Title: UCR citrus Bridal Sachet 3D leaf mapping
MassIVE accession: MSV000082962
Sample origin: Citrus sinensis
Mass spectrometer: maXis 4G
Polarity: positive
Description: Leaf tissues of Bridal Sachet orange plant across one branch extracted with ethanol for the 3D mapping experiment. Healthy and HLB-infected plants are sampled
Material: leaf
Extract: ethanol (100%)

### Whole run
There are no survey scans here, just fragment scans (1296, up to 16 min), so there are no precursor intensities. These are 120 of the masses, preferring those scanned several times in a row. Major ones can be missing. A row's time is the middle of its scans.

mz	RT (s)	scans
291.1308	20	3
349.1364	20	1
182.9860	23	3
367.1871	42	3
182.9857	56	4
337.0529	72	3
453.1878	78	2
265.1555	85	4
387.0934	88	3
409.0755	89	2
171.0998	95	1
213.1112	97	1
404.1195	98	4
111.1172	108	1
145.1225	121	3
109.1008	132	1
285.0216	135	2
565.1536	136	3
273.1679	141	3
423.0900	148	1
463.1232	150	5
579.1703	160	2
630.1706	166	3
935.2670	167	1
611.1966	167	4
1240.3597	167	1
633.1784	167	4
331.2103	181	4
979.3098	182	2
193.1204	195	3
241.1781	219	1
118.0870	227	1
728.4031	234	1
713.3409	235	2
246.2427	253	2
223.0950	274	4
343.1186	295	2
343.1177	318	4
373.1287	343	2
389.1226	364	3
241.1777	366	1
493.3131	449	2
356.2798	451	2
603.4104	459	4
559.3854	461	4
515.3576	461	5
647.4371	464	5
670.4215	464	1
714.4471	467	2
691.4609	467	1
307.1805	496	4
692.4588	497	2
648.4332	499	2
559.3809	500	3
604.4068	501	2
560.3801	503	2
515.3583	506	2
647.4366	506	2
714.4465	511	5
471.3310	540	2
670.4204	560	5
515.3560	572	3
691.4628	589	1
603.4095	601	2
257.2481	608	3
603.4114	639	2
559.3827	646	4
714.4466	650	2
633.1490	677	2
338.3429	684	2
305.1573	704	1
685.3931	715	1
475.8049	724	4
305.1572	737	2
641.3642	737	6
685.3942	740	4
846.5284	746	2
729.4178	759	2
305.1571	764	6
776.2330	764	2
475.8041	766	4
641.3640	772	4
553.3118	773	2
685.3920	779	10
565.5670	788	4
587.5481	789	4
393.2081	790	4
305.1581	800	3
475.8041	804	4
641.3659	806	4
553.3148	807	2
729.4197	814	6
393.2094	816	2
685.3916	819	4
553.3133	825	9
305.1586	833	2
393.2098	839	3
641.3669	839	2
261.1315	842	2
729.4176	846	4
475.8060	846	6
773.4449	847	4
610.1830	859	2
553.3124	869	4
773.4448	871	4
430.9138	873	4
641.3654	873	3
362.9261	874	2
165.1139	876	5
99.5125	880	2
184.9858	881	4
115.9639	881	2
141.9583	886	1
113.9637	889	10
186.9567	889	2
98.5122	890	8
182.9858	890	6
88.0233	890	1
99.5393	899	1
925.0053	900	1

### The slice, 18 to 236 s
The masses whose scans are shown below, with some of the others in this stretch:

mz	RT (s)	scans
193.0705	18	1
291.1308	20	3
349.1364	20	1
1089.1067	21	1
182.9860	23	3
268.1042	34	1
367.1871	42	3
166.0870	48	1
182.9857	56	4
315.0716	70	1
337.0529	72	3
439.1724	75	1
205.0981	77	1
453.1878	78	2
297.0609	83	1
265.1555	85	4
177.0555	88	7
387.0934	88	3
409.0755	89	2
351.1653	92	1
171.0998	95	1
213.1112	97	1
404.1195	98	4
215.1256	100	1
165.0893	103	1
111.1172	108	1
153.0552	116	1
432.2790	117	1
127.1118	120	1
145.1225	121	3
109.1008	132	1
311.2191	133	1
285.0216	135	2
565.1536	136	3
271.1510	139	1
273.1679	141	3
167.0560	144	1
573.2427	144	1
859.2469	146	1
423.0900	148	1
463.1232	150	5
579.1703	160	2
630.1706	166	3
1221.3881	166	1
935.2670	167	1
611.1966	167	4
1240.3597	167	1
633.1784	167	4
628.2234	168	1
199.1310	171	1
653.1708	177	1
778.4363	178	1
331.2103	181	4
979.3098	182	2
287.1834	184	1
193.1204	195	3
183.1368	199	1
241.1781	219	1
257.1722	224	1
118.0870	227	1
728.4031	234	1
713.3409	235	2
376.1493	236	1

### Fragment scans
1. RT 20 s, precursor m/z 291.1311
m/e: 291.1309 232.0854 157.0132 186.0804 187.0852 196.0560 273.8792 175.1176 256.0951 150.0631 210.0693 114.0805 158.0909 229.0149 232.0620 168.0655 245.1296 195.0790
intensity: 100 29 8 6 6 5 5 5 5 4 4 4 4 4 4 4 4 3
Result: Best ion formula, uncertain: C10H19N4O6+. A better scan would help confirm this.

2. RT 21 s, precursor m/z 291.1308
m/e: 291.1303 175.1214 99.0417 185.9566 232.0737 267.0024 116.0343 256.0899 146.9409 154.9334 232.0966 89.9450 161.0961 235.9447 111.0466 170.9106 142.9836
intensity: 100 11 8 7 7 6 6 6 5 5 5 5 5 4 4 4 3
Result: Best ion formula, uncertain: C10H19N4O6+. A better scan would help confirm this.

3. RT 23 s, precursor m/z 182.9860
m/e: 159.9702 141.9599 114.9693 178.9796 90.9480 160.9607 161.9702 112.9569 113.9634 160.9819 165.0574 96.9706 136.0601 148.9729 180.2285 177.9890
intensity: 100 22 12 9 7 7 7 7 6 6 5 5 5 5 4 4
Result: Likely inorganic or metal-containing ion.

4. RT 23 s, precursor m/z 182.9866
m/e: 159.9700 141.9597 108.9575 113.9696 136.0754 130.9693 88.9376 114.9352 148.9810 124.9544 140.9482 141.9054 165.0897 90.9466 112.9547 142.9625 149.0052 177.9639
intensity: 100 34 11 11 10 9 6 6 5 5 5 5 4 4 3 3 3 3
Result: Best ion formula, uncertain: C9H4NaOS+. Much of the strong signal is not assigned to this ion.

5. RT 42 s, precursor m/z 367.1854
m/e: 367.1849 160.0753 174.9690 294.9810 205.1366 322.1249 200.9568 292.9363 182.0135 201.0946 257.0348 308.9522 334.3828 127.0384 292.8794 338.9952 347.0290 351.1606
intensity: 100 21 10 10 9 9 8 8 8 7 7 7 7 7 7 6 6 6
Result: The ion is C18H27N2O6+. A better scan would help confirm this.

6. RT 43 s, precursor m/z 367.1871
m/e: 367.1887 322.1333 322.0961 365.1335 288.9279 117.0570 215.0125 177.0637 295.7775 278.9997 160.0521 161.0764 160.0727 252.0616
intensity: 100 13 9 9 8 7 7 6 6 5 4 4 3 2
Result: The ion is C18H27N2O6+. A better scan would help confirm this.

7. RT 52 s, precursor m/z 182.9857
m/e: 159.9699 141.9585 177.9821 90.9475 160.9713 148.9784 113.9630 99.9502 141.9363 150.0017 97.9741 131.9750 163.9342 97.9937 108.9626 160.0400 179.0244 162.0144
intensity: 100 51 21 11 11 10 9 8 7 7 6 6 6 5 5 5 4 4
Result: Likely inorganic or metal-containing ion.

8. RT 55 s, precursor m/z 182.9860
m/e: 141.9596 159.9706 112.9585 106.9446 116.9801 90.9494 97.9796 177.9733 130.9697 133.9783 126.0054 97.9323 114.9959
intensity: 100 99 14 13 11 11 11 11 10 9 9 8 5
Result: Likely inorganic or metal-containing ion.

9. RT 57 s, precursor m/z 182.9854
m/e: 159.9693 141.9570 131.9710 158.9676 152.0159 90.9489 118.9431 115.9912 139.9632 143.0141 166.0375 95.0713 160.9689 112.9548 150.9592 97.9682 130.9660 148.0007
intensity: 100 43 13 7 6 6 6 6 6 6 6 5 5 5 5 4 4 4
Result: Likely inorganic or metal-containing ion.

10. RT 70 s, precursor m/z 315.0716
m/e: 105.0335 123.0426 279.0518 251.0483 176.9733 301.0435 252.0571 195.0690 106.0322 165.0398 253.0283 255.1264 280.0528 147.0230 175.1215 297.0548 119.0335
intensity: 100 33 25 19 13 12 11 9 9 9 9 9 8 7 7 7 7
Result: [M+H]+ of C13H14O9; best candidate, uncertain: 2-benzoyloxy-3,4,5-trihydroxyhexanedioic acid, O=C(OC(C(=O)O)C(O)C(O)C(O)C(=O)O)c1ccccc1. A better scan would help confirm this.
Assigned peaks: 105.0335 = C7H5O+; 119.0335 = C4H7O4+; 123.0426 = C7H7O2+; 165.0398 = C5H9O6+
Ranked candidates for C13H14O9 [M+H]+: 59% 2-benzoyloxy-3,4,5-trihydroxyhexanedioic acid, O=C(OC(C(=O)O)C(O)C(O)C(O)C(=O)O)c1ccccc1; 41% none of these

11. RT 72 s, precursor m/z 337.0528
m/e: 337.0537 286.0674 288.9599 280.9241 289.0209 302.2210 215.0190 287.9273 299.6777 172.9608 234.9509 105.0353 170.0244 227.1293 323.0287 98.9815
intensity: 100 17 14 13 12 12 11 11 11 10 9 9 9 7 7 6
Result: Comes out with scan 10, and the two masses fit one molecule, C13H14O9, as [M+H]+ there and [M+Na]+ here. So this ion is probably C13H14NaO9+.

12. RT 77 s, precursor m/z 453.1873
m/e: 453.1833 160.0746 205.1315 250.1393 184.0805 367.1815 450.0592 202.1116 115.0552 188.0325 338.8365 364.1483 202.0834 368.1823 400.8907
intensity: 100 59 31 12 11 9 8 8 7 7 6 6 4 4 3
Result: Ion C21H29N2O9+, likely [M+H]+ of C21H28N2O9; structure open. A better scan would help confirm this.
Assigned peaks: 115.0552 = C9H7+; 160.0746 = C10H10NO+; 184.0805 = C5H14NO6+; 188.0325 = C10H6NO3+; 205.1315 = C12H17N2O+; 453.1833 = C21H29N2O9+ (precursor)
Ranked candidates for C21H28N2O9 [M+H]+: 10% CN(C)CCc1c[nH]c2ccc(OC3OC(COC(=O)CC(=O)O)C(O)C(O)C3O)cc12 (in silico); 5% CN(C)CCc1c[nH]c2cccc(OC3OC(COC(=O)CC(=O)O)C(O)C(O)C3O)c12 (in silico); 85% none of these

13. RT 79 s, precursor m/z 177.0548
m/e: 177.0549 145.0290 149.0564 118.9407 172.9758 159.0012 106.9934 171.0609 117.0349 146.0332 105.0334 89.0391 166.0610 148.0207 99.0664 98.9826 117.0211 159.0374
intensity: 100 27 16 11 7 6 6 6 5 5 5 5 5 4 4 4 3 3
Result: The ion is C10H9O3+. Possibly formed in the source.

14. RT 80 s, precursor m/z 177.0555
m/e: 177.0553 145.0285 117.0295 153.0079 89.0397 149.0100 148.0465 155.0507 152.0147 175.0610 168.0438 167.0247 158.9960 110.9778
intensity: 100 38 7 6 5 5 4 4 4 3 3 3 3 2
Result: Best ion formula, uncertain: C10H9O3+. Possibly formed in the source.
Assigned peaks: 89.0397 = C7H5+; 145.0285 = C9H5O2+; 177.0553 = C10H9O3+ (precursor)

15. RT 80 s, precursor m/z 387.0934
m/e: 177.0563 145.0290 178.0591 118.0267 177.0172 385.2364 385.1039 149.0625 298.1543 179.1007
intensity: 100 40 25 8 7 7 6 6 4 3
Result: The ion is C16H19O11+. A better scan would help confirm this.

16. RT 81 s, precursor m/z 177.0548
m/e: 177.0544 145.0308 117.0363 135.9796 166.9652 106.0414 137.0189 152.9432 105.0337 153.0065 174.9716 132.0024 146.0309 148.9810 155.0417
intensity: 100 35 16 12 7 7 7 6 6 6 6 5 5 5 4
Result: Best ion formula, uncertain: C10H9O3+. Possibly formed in the source.

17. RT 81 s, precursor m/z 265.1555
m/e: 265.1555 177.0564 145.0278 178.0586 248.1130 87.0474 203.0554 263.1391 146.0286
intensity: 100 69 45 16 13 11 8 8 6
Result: The ion is C14H21N2O3+. A better scan would help confirm this.

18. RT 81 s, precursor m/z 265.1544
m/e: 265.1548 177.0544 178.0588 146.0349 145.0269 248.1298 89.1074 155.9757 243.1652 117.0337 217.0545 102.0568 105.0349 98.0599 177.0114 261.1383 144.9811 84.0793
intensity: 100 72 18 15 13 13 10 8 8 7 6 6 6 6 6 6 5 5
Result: Likely Feruloylputrescine, COc1cc(C=CC(=O)NCCCCN)ccc1O or a close isomer (C14H20N2O3, [M+H]+).
Assigned peaks: 84.0793 = C5H10N+; 89.1074 = C4H13N2+; 98.0599 = C5H8NO+; 117.0337 = C8H5O+; 145.0269 = C9H5O2+; 177.0544 = C10H9O3+; 265.1548 = C14H21N2O3+ (precursor)
Ranked candidates for C14H20N2O3 [M+H]+: 43% Feruloylputrescine, COc1cc(C=CC(=O)NCCCCN)ccc1O; 19% COc1ccc(C=CC(=O)NCCCCN)cc1O; 38% none of these

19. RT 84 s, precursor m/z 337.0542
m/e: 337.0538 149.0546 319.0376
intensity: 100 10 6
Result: This mass peaks at the same time as that of scan 10, and together they fit one molecule, C13H14O9, as [M+H]+ there and [M+Na]+ here. That would make the ion C13H14NaO9+.

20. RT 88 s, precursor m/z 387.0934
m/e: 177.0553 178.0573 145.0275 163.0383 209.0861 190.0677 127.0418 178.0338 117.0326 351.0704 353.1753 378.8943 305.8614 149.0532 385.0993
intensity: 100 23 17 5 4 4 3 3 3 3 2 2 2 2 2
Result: Ion C16H19O11+, likely [M+H]+ of C16H18O11; structure open. A better scan would help confirm this.
Assigned peaks: 145.0275 = C9H5O2+; 163.0383 = C9H7O3+; 177.0553 = C10H9O3+
Ranked candidates for C16H18O11 [M+H]+: 26% O-Feruloylgalactaric acid, COc1cc(C=CC(=O)OC(C(=O)O)C(O)C(O)C(O)C(=O)O)ccc1O; 74% none of these

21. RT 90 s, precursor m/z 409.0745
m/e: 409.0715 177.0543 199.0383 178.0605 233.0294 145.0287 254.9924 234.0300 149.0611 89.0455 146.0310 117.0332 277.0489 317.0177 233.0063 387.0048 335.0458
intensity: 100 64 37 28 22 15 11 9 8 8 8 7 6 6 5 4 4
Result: Elutes with scan 20, and the two masses fit one molecule, C16H18O11, as [M+H]+ there and [M+Na]+ here. Likely O-Feruloylgalactaric acid, COc1cc(C=CC(=O)OC(C(=O)O)C(O)C(O)C(O)C(=O)O)ccc1O (C16H18O11, [M+Na]+). Class: Organooxygen compounds.
Assigned peaks: 117.0332 = C8H5O+; 145.0287 = C9H5O2+; 177.0543 = C10H9O3+ feruloyl acylium; 199.0383 = C12H7O3+; 233.0294 = C8H9O8+; 409.0715 = C16H18NaO11+ (precursor)
Ranked candidates for C16H18O11 [M+Na]+: 83% O-Feruloylgalactaric acid, COc1cc(C=CC(=O)OC(C(=O)O)C(O)C(O)C(O)C(=O)O)ccc1O; 17% none of these

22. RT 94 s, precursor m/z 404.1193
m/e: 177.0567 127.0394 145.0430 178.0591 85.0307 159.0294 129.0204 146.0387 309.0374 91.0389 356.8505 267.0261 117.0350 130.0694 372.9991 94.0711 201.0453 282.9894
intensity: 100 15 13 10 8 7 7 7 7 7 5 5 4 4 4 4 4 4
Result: The ion is C16H22NO11+. Another ion of the same compound would help confirm this.
Assigned peaks: 91.0389 = C3H7O3+; 127.0394 = C6H7O3+; 159.0294 = C6H7O5+

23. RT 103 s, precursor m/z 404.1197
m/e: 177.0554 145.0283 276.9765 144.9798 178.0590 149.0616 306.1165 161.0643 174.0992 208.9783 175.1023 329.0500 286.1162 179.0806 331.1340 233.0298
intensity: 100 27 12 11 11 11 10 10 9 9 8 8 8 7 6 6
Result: The ion is C16H22NO11+. Another ion of the same compound would help confirm this.
Assigned peaks: 145.0283 = C9H5O2+; 177.0554 = C10H9O3+; 233.0298 = C8H9O8+; 306.1165 = C12H20NO8+; 329.0500 = C13H13O10+

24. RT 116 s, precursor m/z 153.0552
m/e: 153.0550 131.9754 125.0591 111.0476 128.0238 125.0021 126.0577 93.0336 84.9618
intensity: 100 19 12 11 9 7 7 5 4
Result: Ion C8H9O3+, likely [M+H]+ of C8H8O3; structure open.

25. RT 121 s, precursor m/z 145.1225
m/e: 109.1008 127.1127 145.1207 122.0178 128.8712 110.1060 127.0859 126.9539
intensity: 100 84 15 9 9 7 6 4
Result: Ion C8H17O2+, likely [M+H]+ of C8H16O2; structure open.
Assigned peaks: 109.1008 = C8H13+; 127.1127 = C8H15O+; 145.1207 = C8H17O2+ (precursor)

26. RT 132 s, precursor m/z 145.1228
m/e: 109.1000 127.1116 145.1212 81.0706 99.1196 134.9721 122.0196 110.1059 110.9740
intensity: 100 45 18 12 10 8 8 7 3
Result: Ion C8H17O2+, likely [M+H]+ of C8H16O2; structure open.
Assigned peaks: 81.0706 = C6H9+; 109.1000 = C8H13+; 127.1116 = C8H15O+; 145.1212 = C8H17O2+ (precursor)
Ranked candidates for C8H16O2 [M+H]+: 13% Tetrahydro-2,5-dimethyl-2H-pyranmethanol, CC1CCC(C)(CO)OC1; 87% none of these

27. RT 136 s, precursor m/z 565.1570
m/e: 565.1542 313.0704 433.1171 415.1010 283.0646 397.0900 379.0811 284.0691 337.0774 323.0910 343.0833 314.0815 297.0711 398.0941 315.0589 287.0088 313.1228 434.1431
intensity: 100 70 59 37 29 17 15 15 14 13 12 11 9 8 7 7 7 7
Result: Ion C26H29O14+, likely [M+H]+ of C26H28O14; structure open.
Assigned peaks: 283.0646 = C9H15O10+; 313.0704 = C17H13O6+; 323.0910 = C19H15O5+; 337.0774 = C12H17O11+; 397.0900 = C21H17O8+; 415.1010 = C21H19O9+; 565.1542 = C26H29O14+ (precursor)
Ranked candidates for C26H28O14 [M+H]+: 7% O=c1c(-c2ccc(O)cc2)coc2c(C3OC(COC4OCC(O)C(O)C4O)C(O)C(O)C3O)c(O)cc(O)c12 (in silico); 4% O=c1c(-c2ccc(O)cc2)coc2c(C3OC(CO)C(O)C(OC4OCC(O)C(O)C4O)C3O)c(O)cc(O)c12; 89% none of these

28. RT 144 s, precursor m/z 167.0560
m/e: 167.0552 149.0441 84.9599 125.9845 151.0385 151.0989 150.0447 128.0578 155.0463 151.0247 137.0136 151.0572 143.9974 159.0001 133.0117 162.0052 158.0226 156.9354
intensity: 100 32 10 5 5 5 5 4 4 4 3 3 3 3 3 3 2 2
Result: Best ion formula, uncertain: C5H11O6+. A better scan would help confirm this.

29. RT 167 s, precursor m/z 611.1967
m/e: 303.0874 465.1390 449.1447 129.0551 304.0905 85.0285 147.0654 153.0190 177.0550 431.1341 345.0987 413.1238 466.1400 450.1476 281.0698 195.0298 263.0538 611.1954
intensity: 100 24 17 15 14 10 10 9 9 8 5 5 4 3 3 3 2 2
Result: [M+H]+ of Hesperidin (C28H34O15); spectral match. c1(O)cc(C2CC(=O)c3c(O)cc(OC4OC(COC5OC(C)C(O)C(O)C5O)C(O)C(O)C4O)cc3O2)ccc1OC Could also be Neohesperidin (COc1ccc(C2CC(=O)c3c(O)cc(OC4OC(CO)C(O)C(O)C4OC4OC(C)C(O)C(O)C4O)cc3O2)cc1O).
Assigned peaks: 85.0285 = C4H5O2+; 129.0551 = C6H9O3+; 147.0654 = C6H11O4+; 153.0190 = C7H5O4+; 177.0550 = C10H9O3+; 195.0298 = C9H7O5+; 263.0538 = C13H11O6+; 303.0874 = C16H15O6+; 431.1341 = C22H23O9+; 449.1447 = C22H25O10+; 465.1390 = C22H25O11+; 611.1954 = C28H35O15+ (precursor)

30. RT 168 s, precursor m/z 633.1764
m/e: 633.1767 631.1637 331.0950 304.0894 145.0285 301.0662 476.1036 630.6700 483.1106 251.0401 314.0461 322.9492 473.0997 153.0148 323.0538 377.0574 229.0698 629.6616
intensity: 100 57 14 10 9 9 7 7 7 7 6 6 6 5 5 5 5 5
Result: Appears at about the same time as scan 29, and together they fit one molecule, C28H34O15, as [M+H]+ there and [M+Na]+ here. So this ion is probably C28H34NaO15+.
Assigned peaks: 145.0285 = C9H5O2+; 153.0148 = C5H6NaO4+; 229.0698 = C10H13O6+; 251.0401 = C8H11O9+; 377.0574 = C10H17O15+; 473.0997 = C21H22NaO11+; 633.1767 = C28H34NaO15+ (precursor)

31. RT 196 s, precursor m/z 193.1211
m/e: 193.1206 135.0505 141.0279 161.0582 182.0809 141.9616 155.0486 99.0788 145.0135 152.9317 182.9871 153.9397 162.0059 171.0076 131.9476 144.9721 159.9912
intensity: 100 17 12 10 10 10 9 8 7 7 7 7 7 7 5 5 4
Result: Best ion formula, uncertain: C10H18NaO2+. Another ion of the same compound would help confirm this.

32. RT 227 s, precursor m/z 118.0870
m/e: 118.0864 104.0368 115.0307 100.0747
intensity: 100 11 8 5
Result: Best ion formula, uncertain: C5H12NO2+.

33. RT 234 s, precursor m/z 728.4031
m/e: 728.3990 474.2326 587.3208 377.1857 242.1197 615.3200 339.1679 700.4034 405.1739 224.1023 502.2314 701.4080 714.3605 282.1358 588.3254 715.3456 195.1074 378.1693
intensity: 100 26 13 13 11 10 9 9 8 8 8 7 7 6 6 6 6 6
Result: Best ion formula, uncertain: C36H54N7O9+. A better scan would help confirm this.
Assigned peaks: 195.1074 = C5H15N4O4+; 224.1023 = C10H14N3O3+; 282.1358 = C15H16N5O+; 502.2314 = C24H32N5O7+; 700.4034 = C35H54N7O8+; 728.3990 = C36H54N7O9+ (precursor)
Ranked candidates for C36H53N7O9 [M+H]+: 25% CC(C)CC1NC(=O)C(Cc2ccc(O)cc2)NC(=O)CNC(=O)C(CO)NC(=O)C2CCCN2C(=O)C2CCCN2C(=O)C(CC(C)C)NC1=O; 75% none of these

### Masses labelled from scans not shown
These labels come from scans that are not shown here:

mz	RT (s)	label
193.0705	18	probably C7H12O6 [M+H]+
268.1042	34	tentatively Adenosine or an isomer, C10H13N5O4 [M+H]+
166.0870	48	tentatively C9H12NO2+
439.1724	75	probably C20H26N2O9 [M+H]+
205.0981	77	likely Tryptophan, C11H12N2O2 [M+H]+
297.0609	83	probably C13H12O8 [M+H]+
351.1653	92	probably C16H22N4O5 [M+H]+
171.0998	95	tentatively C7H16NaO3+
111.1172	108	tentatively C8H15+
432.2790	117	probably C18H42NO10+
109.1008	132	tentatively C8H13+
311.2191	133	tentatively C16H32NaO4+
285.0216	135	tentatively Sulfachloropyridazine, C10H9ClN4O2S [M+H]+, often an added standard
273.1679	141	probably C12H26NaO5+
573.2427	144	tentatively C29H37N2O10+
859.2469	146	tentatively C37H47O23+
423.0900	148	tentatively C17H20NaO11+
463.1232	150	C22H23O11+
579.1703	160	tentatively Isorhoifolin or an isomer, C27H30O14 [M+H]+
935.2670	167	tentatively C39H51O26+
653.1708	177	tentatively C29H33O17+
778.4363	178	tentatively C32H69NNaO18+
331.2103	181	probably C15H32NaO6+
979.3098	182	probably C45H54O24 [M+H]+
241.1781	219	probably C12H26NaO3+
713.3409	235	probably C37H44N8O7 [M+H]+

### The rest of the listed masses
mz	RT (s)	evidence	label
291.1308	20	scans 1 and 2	tentatively C10H19N4O6+
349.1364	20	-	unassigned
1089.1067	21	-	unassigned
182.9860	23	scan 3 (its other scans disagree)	probably an inorganic or metal-containing ion
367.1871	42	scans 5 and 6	probably C18H27N2O6+
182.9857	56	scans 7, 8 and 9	probably an inorganic or metal-containing ion
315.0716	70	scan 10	tentatively 2-benzoyloxy-3,4,5-trihydroxyhexanedioic acid, C13H14O9 [M+H]+
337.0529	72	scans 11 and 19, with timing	probably [M+Na]+ of the molecule that gives 315.0716 (C13H14O9)
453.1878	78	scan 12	probably C21H28N2O9 [M+H]+
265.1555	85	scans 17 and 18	likely Feruloylputrescine or an isomer, C14H20N2O3 [M+H]+
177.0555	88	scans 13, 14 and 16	probably C10H9O3+
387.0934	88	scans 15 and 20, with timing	probably [M+H]+ of the molecule that gives 409.0755 (likely O-Feruloylgalactaric acid)
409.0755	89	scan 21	likely O-Feruloylgalactaric acid, C16H18O11 [M+Na]+
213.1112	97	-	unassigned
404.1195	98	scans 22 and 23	probably C16H22NO11+
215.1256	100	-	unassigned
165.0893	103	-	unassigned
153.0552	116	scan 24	probably C8H8O3 [M+H]+
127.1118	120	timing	probably [M+H-H2O]+ of the molecule that gives 145.1225 (C8H16O2)
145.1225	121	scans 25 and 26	probably C8H16O2 [M+H]+
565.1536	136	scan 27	probably C26H28O14 [M+H]+
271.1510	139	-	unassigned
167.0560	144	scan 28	tentatively C5H11O6+
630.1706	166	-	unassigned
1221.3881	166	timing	probably [2M+H]+ of the molecule that gives 611.1966 (putatively Hesperidin or an isomer)
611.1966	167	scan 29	putatively Hesperidin or an isomer, C28H34O15 [M+H]+
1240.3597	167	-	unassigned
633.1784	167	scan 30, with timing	probably [M+Na]+ of the molecule that gives 611.1966 (putatively Hesperidin or an isomer)
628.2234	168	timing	probably [M+NH4]+ of the molecule that gives 611.1966 (putatively Hesperidin or an isomer)
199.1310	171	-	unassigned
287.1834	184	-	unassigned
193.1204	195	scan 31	tentatively C10H18NaO2+
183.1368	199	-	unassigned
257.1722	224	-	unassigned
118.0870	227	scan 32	tentatively C5H12NO2+
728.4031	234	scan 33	tentatively C36H54N7O9+
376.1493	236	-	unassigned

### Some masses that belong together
- At 70 s, 2 masses probably come from one molecule, tentatively 2-benzoyloxy-3,4,5-trihydroxyhexanedioic acid (C13H14O9): 315.0716 [M+H]+ and 337.0529 [M+Na]+.
- At 89 s, 2 masses probably come from one molecule, likely O-Feruloylgalactaric acid (C16H18O11): 409.0755 [M+Na]+ and 387.0934 [M+H]+.
- At 121 s, 2 masses probably come from one molecule, C8H16O2: 145.1225 [M+H]+ and 127.1118 [M+H-H2O]+.
- At 167 s, 4 masses probably come from one molecule, putatively Hesperidin or an isomer (C28H34O15): 611.1966 [M+H]+, 633.1784 [M+Na]+, 628.2234 [M+NH4]+ and 1221.3881 [2M+H]+.